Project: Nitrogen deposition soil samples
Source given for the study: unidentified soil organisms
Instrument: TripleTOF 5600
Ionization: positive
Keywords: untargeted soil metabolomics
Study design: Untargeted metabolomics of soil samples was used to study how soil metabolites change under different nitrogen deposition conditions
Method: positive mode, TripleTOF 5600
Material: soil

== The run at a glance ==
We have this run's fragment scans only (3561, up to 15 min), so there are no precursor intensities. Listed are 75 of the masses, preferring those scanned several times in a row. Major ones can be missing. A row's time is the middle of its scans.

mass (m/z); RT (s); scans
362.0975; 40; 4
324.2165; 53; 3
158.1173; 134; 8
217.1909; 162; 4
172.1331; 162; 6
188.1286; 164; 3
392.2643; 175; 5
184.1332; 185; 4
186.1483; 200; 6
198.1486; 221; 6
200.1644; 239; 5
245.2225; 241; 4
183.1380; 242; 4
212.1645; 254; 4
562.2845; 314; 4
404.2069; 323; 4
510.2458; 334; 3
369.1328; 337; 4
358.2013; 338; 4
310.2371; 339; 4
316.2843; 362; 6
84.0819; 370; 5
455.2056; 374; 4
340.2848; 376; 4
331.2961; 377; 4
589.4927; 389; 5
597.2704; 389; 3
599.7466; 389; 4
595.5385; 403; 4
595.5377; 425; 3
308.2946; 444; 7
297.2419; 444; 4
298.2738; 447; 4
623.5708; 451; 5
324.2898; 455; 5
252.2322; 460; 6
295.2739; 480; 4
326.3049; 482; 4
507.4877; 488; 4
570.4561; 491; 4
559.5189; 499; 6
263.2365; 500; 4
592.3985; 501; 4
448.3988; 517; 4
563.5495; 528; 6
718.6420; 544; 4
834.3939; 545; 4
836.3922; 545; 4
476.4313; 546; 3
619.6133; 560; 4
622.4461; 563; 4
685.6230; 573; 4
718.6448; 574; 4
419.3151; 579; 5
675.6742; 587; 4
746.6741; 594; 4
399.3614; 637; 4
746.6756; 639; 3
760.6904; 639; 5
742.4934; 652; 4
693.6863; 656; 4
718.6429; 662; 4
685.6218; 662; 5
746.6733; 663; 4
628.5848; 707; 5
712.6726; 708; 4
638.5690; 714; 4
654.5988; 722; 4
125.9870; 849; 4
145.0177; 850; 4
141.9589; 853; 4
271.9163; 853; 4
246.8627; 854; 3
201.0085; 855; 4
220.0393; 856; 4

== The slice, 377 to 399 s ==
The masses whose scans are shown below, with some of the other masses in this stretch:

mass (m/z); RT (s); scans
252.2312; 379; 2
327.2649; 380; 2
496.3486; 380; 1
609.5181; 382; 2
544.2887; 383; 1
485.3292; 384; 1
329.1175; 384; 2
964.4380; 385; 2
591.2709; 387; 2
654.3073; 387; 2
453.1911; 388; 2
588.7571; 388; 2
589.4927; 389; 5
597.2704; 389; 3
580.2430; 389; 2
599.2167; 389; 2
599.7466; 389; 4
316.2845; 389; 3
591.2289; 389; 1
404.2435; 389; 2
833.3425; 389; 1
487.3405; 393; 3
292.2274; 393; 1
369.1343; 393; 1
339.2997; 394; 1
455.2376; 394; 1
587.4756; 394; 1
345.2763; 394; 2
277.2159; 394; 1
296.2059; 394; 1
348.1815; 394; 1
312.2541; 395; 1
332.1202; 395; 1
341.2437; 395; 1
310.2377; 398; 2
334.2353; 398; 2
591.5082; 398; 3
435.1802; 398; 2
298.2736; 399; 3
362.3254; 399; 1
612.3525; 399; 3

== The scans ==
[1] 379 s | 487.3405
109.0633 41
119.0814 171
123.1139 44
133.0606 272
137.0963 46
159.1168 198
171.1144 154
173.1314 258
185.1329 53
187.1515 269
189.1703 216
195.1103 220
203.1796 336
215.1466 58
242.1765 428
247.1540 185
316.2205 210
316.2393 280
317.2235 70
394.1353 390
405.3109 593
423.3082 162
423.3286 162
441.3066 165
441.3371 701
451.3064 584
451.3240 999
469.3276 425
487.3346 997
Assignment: Precursor loses H2O to 469.3276, CH2O2 to 441.3371.

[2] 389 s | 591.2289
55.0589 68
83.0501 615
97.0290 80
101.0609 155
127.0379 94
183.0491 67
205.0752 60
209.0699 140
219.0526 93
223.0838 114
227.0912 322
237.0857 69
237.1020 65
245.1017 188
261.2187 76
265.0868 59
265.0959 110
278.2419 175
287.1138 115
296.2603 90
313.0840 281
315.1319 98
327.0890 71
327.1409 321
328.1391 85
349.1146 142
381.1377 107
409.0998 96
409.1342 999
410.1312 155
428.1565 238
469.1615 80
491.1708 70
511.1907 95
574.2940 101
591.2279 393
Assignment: Ranked ion formulas (unconfirmed): C28H39N4O6S2+ 0.16.

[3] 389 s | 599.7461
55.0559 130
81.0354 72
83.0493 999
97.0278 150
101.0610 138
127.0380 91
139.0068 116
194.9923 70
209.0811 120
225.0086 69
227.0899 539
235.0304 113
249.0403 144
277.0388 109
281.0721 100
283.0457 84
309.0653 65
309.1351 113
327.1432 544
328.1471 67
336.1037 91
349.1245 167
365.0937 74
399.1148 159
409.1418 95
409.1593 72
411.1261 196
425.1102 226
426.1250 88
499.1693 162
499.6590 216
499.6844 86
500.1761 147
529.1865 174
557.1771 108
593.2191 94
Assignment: Small ions: 101.0610 C5H9O2+, 55.0559 C4H7+.

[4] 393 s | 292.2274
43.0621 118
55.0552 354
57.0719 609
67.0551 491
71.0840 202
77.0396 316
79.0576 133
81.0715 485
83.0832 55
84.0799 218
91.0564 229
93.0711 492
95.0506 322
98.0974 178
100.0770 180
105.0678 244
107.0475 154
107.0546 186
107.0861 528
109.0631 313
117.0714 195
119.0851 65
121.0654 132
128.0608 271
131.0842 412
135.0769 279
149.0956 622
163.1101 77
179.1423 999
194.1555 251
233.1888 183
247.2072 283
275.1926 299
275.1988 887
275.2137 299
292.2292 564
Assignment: Ion C18H30NO2+, likely [M+H]+ of C18H29NO2; structure open. Confidence 0.72.

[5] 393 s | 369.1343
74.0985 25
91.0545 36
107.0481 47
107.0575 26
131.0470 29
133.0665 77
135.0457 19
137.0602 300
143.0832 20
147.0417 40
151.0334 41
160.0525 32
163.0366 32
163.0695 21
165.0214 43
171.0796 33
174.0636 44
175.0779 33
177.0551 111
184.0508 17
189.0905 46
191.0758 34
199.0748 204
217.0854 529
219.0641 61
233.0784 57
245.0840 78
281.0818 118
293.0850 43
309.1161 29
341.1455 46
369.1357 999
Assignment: Fragment formulas: 281.0818 C17H13O4+, 217.0854 C13H13O3+, 199.0748 C13H11O2+, 137.0602 C8H9O2+. Ion C21H21O6+, likely [M+H]+ of C21H20O6; structure open. Confidence 0.92.

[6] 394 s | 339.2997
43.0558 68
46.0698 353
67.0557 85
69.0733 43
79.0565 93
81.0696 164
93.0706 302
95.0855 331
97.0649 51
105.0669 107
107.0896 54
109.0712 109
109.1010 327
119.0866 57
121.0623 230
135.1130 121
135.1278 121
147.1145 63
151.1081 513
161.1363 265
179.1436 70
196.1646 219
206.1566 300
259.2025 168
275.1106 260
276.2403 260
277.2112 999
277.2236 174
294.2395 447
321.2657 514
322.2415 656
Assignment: Precursor loses C2H7N to 294.2395. Small ions: 93.0706 C7H9+, 67.0557 C5H7+, 43.0558 C3H7+.

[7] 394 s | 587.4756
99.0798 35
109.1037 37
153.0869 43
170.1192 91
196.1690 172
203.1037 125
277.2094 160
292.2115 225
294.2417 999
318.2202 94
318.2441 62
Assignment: A weak lead: FA 18:3;O amide, C18H31NO2, [2M+H]+. This ion alone may not settle the call. Confidence 0.57.

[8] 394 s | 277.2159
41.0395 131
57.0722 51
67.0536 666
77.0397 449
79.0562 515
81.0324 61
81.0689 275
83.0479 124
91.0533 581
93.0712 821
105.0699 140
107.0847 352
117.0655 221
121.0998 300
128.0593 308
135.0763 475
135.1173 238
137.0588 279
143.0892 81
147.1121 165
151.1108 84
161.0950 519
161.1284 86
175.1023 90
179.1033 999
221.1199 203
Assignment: Comes out with scan 7, and together they fit one molecule, C18H31NO2, as [2M+H]+ there and [M+H-NH3]+ here. That would make the ion C18H29O2+.

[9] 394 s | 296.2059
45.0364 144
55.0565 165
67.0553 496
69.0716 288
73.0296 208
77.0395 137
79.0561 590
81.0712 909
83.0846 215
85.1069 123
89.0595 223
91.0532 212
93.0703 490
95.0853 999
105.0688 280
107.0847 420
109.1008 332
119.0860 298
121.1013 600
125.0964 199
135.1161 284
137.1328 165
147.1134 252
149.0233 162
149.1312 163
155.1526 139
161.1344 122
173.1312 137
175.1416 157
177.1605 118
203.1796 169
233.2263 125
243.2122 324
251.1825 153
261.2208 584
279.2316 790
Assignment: Precursor loses CH3NO to 251.1825. Small ions: 119.0860 C9H11+, 93.0703 C7H9+, 81.0712 C6H9+, 69.0716 C5H9+, 67.0553 C5H7+.

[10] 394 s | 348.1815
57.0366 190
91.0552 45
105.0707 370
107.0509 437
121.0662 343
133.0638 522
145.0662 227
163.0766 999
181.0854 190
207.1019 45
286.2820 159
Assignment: Assigned ions: 163.0766 C10H11O2+, 133.0638 C9H9O+, 121.0662 C8H9O+, 105.0707 C8H9+. Ion C19H26NO5+, likely [M+NH4]+ of C19H22O5; structure open. Confidence 0.72.
Possible structures for C19H22O5 [M+NH4]+ (probability):
  OCC(O)COc1ccc(Cc2ccc(OCC3CO3)cc2)cc1: 0.09
  OCC(O)COc1ccccc1Cc1ccccc1OCC1CO1: 0.06
  OCC(O)COc1ccccc1Cc1ccc(OCC2CO2)cc1: 0.05
  not listed: 0.80

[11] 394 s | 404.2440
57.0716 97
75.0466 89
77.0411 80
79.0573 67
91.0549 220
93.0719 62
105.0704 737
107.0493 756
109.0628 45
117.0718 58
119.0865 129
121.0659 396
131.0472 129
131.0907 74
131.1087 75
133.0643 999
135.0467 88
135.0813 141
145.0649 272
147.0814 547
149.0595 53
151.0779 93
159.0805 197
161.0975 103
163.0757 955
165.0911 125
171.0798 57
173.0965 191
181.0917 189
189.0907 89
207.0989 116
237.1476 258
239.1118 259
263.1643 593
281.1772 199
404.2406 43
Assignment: Assigned ions: 263.1643 C16H23O3+, 163.0757 C10H11O2+, 147.0814 C10H11O+, 133.0643 C9H9O+, 107.0493 C7H7O+, 105.0704 C8H9+. Ion C23H34NO5+, likely [M+H]+ of C23H33NO5; structure open. Confidence 0.86.

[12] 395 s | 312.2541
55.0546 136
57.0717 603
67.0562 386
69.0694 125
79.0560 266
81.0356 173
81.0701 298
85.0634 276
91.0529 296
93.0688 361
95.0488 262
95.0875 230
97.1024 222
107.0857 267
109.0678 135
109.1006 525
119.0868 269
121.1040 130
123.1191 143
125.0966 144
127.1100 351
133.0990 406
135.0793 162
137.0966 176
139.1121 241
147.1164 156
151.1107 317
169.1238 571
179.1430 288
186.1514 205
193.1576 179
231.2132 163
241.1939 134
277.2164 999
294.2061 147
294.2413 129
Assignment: Composition C18H34NO3+; not identified further. Confidence 1.00.

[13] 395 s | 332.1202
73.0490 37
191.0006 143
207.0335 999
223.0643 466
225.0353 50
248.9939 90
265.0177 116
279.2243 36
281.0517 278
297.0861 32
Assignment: Reads as siloxane background ion. Confidence 0.95.

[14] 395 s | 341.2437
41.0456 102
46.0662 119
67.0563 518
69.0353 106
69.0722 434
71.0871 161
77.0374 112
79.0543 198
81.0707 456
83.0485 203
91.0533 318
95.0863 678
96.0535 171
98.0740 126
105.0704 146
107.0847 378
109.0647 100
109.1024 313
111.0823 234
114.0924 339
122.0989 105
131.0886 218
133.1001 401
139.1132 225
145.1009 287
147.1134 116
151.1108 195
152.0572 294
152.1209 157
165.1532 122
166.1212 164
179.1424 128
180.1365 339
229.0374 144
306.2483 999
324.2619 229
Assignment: Small ions: 139.1132 C9H15O+, 109.1024 C8H13+, 95.0863 C7H11+, 81.0707 C6H9+, 71.0871 C5H11+.

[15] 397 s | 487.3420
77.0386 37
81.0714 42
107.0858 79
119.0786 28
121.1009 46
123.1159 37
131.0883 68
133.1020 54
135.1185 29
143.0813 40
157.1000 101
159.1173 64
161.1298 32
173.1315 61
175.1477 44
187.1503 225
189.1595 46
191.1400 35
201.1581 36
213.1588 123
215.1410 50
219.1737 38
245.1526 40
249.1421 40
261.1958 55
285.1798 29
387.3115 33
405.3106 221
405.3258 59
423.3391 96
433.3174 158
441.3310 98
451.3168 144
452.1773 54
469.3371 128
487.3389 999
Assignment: Fragment formulas: 451.3168 C30H43O3+, 157.1000 C12H13+, 107.0858 C8H11+. Composition C30H47O5+; not identified further.

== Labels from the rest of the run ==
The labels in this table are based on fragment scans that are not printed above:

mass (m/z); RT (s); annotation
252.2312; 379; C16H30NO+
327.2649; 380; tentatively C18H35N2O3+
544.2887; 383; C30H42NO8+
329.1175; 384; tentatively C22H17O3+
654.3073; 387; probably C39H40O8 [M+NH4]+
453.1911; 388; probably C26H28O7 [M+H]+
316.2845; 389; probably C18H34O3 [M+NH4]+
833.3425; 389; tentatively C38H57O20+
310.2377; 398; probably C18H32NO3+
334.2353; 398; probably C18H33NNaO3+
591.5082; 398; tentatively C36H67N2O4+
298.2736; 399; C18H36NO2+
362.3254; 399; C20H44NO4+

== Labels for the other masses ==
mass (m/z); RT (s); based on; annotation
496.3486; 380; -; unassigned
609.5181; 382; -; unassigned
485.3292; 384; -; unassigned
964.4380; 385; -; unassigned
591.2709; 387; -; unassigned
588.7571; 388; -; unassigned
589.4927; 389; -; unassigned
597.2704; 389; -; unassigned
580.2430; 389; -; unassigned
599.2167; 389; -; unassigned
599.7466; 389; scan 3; unassigned
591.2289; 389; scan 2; unassigned
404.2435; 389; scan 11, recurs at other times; probably C23H33NO5 [M+H]+ (perhaps background, or a peak's tail)
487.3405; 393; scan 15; probably C30H47O5+
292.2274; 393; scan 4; probably C18H29NO2 [M+H]+
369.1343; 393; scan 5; probably C21H20O6 [M+H]+
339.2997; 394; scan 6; unassigned
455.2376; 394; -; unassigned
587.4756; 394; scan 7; tentatively FA 18:3;O amide, C18H31NO2 [2M+H]+
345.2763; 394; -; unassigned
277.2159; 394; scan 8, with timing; probably [M+H-NH3]+ of the molecule that gives 587.4756 (tentatively FA 18:3;O amide)
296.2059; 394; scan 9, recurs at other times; unassigned (perhaps background, or a peak's tail)
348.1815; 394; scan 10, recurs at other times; probably C19H22O5 [M+NH4]+ (perhaps background, or a peak's tail)
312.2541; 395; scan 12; C18H34NO3+
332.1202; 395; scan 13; probably a siloxane background ion
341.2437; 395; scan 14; unassigned
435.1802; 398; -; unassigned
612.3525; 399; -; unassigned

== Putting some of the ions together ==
- At 394 s, 2 masses probably come from one molecule, tentatively FA 18:3;O amide (C18H31NO2): 587.4756 [2M+H]+ and 277.2159 [M+H-NH3]+.